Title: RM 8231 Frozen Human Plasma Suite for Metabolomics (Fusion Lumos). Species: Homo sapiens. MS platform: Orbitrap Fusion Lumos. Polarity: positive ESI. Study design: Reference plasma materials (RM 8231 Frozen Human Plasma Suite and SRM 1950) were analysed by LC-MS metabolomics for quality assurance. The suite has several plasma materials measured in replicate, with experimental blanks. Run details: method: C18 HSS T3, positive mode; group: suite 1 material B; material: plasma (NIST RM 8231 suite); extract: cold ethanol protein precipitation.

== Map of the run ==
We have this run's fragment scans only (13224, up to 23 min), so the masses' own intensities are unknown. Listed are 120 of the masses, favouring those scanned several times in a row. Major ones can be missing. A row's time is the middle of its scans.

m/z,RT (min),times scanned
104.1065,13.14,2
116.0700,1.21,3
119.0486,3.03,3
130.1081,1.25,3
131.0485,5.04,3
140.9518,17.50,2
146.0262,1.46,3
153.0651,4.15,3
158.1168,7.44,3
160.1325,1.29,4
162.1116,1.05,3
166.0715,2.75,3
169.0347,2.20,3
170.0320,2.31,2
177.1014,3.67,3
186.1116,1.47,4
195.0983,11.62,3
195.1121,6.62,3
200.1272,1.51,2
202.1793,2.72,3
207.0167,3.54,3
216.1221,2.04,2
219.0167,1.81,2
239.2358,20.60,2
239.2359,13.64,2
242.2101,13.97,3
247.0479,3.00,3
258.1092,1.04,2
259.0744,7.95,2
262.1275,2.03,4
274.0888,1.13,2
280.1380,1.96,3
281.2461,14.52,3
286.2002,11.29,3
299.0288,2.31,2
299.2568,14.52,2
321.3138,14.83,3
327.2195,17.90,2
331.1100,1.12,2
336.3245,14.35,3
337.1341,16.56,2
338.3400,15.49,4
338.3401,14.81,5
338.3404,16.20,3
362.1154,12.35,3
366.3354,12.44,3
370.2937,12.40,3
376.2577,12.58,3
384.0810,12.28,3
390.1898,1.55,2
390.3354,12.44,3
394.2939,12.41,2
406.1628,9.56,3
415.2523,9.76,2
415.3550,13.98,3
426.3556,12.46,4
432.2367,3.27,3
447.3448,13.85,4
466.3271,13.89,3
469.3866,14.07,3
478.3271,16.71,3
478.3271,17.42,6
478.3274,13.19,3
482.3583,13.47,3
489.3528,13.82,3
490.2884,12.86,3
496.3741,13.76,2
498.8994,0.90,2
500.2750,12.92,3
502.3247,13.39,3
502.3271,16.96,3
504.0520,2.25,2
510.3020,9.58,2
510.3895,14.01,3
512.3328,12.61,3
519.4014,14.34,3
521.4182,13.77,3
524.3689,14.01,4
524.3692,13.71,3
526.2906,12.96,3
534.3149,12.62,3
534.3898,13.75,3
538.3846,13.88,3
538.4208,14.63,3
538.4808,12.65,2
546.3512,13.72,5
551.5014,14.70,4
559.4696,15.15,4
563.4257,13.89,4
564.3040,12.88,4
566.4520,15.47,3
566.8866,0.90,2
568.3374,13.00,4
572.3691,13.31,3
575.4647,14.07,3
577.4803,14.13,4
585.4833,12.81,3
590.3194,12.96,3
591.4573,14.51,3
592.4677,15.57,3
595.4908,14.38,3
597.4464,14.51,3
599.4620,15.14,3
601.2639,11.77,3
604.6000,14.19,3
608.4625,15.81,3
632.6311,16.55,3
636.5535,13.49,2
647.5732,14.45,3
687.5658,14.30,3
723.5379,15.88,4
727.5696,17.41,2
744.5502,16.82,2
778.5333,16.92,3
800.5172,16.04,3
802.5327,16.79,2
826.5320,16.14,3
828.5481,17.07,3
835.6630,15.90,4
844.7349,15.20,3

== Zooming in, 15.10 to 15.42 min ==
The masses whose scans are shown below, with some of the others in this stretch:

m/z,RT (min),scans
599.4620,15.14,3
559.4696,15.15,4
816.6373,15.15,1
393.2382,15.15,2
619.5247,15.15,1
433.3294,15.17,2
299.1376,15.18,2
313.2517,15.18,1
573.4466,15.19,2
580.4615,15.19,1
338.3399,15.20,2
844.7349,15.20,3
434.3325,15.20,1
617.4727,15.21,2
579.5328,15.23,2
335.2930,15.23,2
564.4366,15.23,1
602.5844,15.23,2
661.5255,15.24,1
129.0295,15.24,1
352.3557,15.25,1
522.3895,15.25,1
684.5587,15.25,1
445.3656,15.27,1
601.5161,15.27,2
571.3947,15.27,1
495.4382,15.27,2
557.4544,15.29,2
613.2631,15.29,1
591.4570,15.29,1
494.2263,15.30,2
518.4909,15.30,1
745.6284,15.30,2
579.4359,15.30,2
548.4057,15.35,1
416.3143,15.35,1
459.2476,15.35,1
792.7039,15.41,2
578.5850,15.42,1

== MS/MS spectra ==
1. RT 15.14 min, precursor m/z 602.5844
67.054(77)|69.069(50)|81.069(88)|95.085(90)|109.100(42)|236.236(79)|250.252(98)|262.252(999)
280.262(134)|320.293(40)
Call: Likely formula C40H77NO3 ([M+H-H2O]+, ion C40H76NO2+). Confidence 0.96.
Peaks: m/z 67.054 C5H7+; m/z 69.069 C5H9+; m/z 81.069 C6H9+; m/z 95.085 C7H11+; m/z 109.100 C8H13+; m/z 236.236 C16H30N+; m/z 250.252 C17H32N+; m/z 262.252 C18H32N+; m/z 280.262 C18H34NO+

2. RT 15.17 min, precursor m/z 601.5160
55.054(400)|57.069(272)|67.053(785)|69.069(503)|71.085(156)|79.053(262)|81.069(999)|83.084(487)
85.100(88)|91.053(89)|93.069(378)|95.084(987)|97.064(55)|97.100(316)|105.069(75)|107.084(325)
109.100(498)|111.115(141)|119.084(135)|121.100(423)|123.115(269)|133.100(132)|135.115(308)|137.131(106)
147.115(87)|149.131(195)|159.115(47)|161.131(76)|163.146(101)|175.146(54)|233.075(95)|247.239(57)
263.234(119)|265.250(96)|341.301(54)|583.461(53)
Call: Likely formula C39H70O5 ([M+H-H2O]+, ion C39H69O4+). Confidence 0.90. Class: Glycerolipids.
Peaks: m/z 55.054 C4H7+; m/z 57.069 C4H9+; m/z 67.053 C5H7+; m/z 69.069 C5H9+; m/z 71.085 C5H11+; m/z 79.053 C6H7+; m/z 81.069 C6H9+; m/z 83.084 C6H11+; m/z 85.100 C6H13+; m/z 91.053 C7H7+; m/z 93.069 C7H9+; m/z 95.084 C7H11+; m/z 97.064 C6H9O+; m/z 97.100 C7H13+; m/z 105.069 C8H9+; m/z 107.084 C8H11+; m/z 109.100 C8H13+; m/z 111.115 C8H15+; m/z 119.084 C9H11+; m/z 121.100 C9H13+; m/z 123.115 C9H15+; m/z 133.100 C10H13+; m/z 135.115 C10H15+; m/z 137.131 C10H17+; m/z 147.115 C11H15+; m/z 149.131 C11H17+; m/z 159.115 C12H15+; m/z 161.131 C12H17+; m/z 163.146 C12H19+; m/z 175.146 C13H19+; m/z 263.234 C18H31O+; m/z 265.250 C18H33O+

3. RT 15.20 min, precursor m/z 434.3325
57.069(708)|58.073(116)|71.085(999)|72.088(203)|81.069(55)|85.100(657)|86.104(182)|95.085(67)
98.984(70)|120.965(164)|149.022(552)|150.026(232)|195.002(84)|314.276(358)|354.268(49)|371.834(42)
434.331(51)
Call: Ion formula probably C27H45O4+. What was isolated is the M+1 isotope of that ion. Confidence 0.79.

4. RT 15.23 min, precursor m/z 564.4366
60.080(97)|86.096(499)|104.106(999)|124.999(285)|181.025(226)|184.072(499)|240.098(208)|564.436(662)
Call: Likely formula C30H62NO6P ([M+H]+, ion C30H63NO6P+). Confidence 0.92.
Peaks: m/z 60.080 C3H10N+; m/z 86.096 C5H12N+; m/z 104.106 C5H14NO+; m/z 124.999 C2H6O4P+; m/z 181.025 C5H10O5P+; m/z 184.072 C5H15NO4P+; m/z 240.098 C8H19NO5P+; m/z 564.436 C30H63NO6P+ (precursor)

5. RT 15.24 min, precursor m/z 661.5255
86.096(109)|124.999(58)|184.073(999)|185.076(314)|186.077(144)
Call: sphingomyelin; SM 31:1;O2; C36H73N2O6P; [M+H]+.
Peaks: m/z 86.096 C5H12N+; m/z 124.999 C2H6O4P+; m/z 184.073 C5H15NO4P+

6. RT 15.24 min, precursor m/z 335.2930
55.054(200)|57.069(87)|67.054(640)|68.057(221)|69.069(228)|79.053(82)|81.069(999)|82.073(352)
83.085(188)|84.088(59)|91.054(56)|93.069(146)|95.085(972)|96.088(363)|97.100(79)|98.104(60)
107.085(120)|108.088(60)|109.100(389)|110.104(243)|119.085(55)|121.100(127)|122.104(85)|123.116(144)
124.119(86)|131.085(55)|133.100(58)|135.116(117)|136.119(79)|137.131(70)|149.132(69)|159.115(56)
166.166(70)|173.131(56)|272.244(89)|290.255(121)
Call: Likely formula C22H38O2 ([M+H]+, ion C22H39O2+). Confidence 0.73.
Peaks: m/z 55.054 C4H7+; m/z 57.069 C4H9+; m/z 67.054 C5H7+; m/z 69.069 C5H9+; m/z 79.053 C6H7+; m/z 81.069 C6H9+; m/z 83.085 C6H11+; m/z 91.054 C7H7+; m/z 93.069 C7H9+; m/z 95.085 C7H11+; m/z 97.100 C7H13+; m/z 107.085 C8H11+; m/z 109.100 C8H13+; m/z 119.085 C9H11+; m/z 121.100 C9H13+; m/z 123.116 C9H15+; m/z 131.085 C10H11+; m/z 133.100 C10H13+; m/z 135.116 C10H15+; m/z 137.131 C10H17+; m/z 149.132 C11H17+; m/z 159.115 C12H15+; m/z 173.131 C13H17+

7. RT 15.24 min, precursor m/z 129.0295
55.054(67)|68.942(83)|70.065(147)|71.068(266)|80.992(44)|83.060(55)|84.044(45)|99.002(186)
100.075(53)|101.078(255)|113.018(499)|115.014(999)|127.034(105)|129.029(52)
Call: Probably not a sample metabolite as such: magnesium adduct ion, MgC6H5N2+. Confidence 0.91.

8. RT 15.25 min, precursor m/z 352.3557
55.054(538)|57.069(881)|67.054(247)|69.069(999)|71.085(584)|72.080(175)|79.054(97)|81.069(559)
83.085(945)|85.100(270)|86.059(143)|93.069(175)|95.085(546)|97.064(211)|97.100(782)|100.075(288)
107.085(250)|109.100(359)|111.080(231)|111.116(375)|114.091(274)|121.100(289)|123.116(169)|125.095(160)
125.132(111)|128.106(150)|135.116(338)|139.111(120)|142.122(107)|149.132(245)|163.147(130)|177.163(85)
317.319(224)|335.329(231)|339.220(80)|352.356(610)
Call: Likely formula C23H45NO ([M+H]+, ion C23H46NO+). Confidence 0.93. Class: Fatty Acyls.
Peaks: m/z 55.054 C4H7+; m/z 57.069 C4H9+; m/z 67.054 C5H7+; m/z 69.069 C5H9+; m/z 71.085 C5H11+; m/z 72.080 C4H10N+; m/z 79.054 C6H7+; m/z 81.069 C6H9+; m/z 83.085 C6H11+; m/z 85.100 C6H13+; m/z 86.059 C4H8NO+; m/z 93.069 C7H9+; m/z 95.085 C7H11+; m/z 97.064 C6H9O+; m/z 97.100 C7H13+; m/z 100.075 C5H10NO+; m/z 107.085 C8H11+; m/z 109.100 C8H13+; m/z 111.080 C7H11O+; m/z 111.116 C8H15+; m/z 114.091 C6H12NO+; m/z 121.100 C9H13+; m/z 123.116 C9H15+; m/z 125.095 C8H13O+; m/z 125.132 C9H17+; m/z 128.106 C7H14NO+; m/z 135.116 C10H15+; m/z 139.111 C9H15O+; m/z 142.122 C8H16NO+; m/z 149.132 C11H17+; m/z 163.147 C12H19+; m/z 177.163 C13H21+; m/z 335.329 C23H43O+ (loss of NH3); m/z 352.356 C23H46NO+ (precursor)

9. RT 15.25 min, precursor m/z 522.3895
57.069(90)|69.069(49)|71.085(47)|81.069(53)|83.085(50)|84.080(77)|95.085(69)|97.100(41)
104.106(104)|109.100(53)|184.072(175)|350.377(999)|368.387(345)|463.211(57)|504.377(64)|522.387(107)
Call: A weak lead: LPE O-22:1, C27H56NO6P, [M+H]+. Confidence 0.85.
Peaks: m/z 57.069 C4H9+; m/z 69.069 C5H9+; m/z 71.085 C5H11+; m/z 81.069 C6H9+; m/z 83.085 C6H11+; m/z 84.080 C5H10N+; m/z 95.085 C7H11+; m/z 97.100 C7H13+; m/z 104.106 C5H14NO+; m/z 109.100 C8H13+; m/z 184.072 C5H15NO4P+; m/z 350.377 C24H48N+; m/z 504.377 C27H55NO5P+ (loss of H2O); m/z 522.387 C27H57NO6P+ (precursor)

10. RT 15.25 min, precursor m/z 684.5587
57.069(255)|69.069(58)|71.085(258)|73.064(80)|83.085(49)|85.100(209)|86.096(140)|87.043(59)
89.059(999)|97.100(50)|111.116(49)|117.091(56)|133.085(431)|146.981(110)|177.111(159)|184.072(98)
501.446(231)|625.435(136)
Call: [M+NH4]+ of C36H74O10; a weak lead is CCCCCCCCCCCCCCCCCCOCCOCCOCCOCCOCCOCCOCCOCCOCCO or something close to it. Confidence 0.52. Class: Organooxygen compounds.
Peaks: m/z 57.069 C4H9+; m/z 69.069 C5H9+; m/z 71.085 C5H11+; m/z 73.064 C4H9O+; m/z 83.085 C6H11+; m/z 85.100 C6H13+; m/z 87.043 C4H7O2+; m/z 97.100 C7H13+; m/z 111.116 C8H15+; m/z 117.091 C6H13O2+

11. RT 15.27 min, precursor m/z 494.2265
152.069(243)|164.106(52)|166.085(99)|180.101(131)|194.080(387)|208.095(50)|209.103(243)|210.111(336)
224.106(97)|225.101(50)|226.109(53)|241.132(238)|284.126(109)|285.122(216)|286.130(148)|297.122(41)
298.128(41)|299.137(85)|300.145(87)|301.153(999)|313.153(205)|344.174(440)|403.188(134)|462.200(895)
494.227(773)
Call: The ion is C27H32N3O6+. Confidence 0.92.
Peaks: m/z 152.069 C8H10NO2+; m/z 164.106 C10H14NO+; m/z 166.085 C9H12NO2+; m/z 180.101 C10H14NO2+; m/z 194.080 C10H12NO3+; m/z 208.095 C11H14NO3+; m/z 209.103 C11H15NO3+•; m/z 210.111 C11H16NO3+; m/z 224.106 C15H14NO+; m/z 225.101 C14H13N2O+; m/z 241.132 C15H17N2O+; m/z 284.126 C17H18NO3+; m/z 285.122 C16H17N2O3+; m/z 286.130 C16H18N2O3+•; m/z 299.137 C17H19N2O3+; m/z 301.153 C17H21N2O3+; m/z 313.153 C18H21N2O3+; m/z 403.188 C26H27O4+ (loss of CH5N3O2); m/z 462.200 C26H28N3O5+ (loss of CH4O); m/z 494.227 C27H32N3O6+ (precursor)

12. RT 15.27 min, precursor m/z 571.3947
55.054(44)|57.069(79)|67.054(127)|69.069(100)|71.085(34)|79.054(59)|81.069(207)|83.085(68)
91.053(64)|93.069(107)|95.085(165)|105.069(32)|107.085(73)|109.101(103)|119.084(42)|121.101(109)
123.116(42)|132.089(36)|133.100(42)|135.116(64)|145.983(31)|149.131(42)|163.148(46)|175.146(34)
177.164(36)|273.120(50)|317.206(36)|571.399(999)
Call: Small ions: 149.131 C11H17+, 135.116 C10H15+, 133.100 C10H13+, 123.116 C9H15+, 121.101 C9H13+, 119.084 C9H11+, 109.101 C8H13+, 107.085 C8H11+, 105.069 C8H9+, 95.085 C7H11+, 93.069 C7H9+, 91.053 C7H7+, 83.085 C6H11+, 81.069 C6H9+, 79.054 C6H7+, 71.085 C5H11+, 69.069 C5H9+, 67.054 C5H7+, 57.069 C4H9+, 55.054 C4H7+. Often a marker: 91.053 (benzyl or tropylium); isomers are possible. Ranked ion formulas (unconfirmed): C33H56NaO6+, score 0.16. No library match.

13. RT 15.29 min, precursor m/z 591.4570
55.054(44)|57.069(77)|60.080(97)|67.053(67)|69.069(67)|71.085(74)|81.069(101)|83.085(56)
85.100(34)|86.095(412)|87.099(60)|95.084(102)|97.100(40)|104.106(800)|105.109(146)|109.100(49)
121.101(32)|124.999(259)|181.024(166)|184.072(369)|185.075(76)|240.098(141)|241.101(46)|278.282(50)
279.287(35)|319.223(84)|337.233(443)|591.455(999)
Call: Ion formula probably C32H65NO6P+. What was isolated is the M+1 isotope of that ion. Confidence 0.80.

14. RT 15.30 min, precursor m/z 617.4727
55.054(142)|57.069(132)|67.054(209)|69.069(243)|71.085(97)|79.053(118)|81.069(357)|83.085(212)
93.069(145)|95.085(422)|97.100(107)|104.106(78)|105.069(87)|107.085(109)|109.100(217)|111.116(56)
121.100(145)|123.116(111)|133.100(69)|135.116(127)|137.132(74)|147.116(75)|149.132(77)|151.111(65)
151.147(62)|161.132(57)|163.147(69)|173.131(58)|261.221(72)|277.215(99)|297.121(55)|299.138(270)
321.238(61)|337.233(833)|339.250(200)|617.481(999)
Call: Small ions: 173.131 C13H17+, 163.147 C12H19+, 151.147 C11H19+, 151.111 C10H15O+, 149.132 C11H17+, 147.116 C11H15+, 135.116 C10H15+, 133.100 C10H13+, 123.116 C9H15+, 121.100 C9H13+, 111.116 C8H15+, 109.100 C8H13+, 107.085 C8H11+, 105.069 C8H9+, 104.106 C5H14NO+, 97.100 C7H13+, 95.085 C7H11+, 93.069 C7H9+, 83.085 C6H11+, 81.069 C6H9+, 79.053 C6H7+, 71.085 C5H11+, 69.069 C5H9+, 67.054 C5H7+, 57.069 C4H9+, 55.054 C4H7+. Ranked ion formulas (unconfirmed): C38H65O6+, score 0.20. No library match.

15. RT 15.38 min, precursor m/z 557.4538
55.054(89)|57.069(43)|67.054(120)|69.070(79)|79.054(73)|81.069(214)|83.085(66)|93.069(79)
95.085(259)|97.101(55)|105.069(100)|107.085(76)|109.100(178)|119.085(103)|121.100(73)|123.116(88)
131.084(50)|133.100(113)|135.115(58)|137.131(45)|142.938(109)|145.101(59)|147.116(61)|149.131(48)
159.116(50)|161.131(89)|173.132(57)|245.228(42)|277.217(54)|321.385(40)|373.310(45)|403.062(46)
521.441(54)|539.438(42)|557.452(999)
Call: The ion is C36H61O4+. Confidence 1.00.
Peaks: m/z 55.054 C4H7+; m/z 57.069 C4H9+; m/z 67.054 C5H7+; m/z 69.070 C5H9+; m/z 79.054 C6H7+; m/z 81.069 C6H9+; m/z 83.085 C6H11+; m/z 93.069 C7H9+; m/z 95.085 C7H11+; m/z 97.101 C7H13+; m/z 105.069 C8H9+; m/z 107.085 C8H11+; m/z 109.100 C8H13+; m/z 119.085 C9H11+; m/z 121.100 C9H13+; m/z 123.116 C9H15+; m/z 131.084 C10H11+; m/z 133.100 C10H13+; m/z 135.115 C10H15+; m/z 137.131 C10H17+; m/z 145.101 C11H13+; m/z 147.116 C11H15+; m/z 149.131 C11H17+; m/z 159.116 C12H15+; m/z 161.131 C12H17+; m/z 173.132 C13H17+; m/z 557.452 C36H61O4+ (precursor)

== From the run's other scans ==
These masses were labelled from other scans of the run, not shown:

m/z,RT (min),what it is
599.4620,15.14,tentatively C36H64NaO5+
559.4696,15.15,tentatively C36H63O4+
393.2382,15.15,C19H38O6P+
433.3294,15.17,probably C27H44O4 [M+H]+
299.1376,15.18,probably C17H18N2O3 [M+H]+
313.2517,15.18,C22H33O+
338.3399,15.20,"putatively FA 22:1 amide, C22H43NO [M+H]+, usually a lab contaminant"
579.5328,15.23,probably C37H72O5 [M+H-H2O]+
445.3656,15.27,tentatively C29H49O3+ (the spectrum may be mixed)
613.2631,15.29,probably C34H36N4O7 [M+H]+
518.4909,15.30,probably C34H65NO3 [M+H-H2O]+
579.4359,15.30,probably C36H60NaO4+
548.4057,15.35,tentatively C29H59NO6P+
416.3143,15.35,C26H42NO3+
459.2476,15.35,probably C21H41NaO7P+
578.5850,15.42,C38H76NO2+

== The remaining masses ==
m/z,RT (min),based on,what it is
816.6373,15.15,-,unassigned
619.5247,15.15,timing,probably [M+Na]+ of the molecule that gives 579.5328 (C37H72O5)
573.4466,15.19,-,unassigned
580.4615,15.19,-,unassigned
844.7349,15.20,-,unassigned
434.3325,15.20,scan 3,perhaps an isotope peak of C27H45O4+
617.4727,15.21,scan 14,unassigned
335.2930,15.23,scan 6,probably C22H38O2 [M+H]+
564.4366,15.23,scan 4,probably C30H62NO6P [M+H]+
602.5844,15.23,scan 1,probably C40H77NO3 [M+H-H2O]+
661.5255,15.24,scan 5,"SM 31:1;O2, C36H73N2O6P [M+H]+"
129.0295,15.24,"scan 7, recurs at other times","probably a magnesium adduct ion (perhaps background, or a peak's tail)"
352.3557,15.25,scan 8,probably C23H45NO [M+H]+
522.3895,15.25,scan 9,"tentatively LPE O-22:1, C27H56NO6P [M+H]+"
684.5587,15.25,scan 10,"tentatively CCCCCCCCCCCCCCCCCCOCCOCCOCCOCCOCCOCCOCCOCCOCCO or an isomer, C36H74O10 [M+NH4]+, usually a lab contaminant"
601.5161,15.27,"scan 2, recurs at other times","probably C39H70O5 [M+H-H2O]+ (perhaps background, or a peak's tail)"
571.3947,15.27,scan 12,unassigned
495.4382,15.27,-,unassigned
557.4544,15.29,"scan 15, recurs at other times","C36H61O4+ (perhaps background, or a peak's tail)"
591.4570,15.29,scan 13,perhaps an isotope peak of C32H65NO6P+
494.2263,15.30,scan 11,C27H32N3O6+
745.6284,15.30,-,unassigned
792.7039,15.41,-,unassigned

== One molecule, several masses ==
- At 15.23 min, 2 masses probably come from one molecule, C37H72O5: 579.5328 [M+H-H2O]+ and 619.5247 [M+Na]+.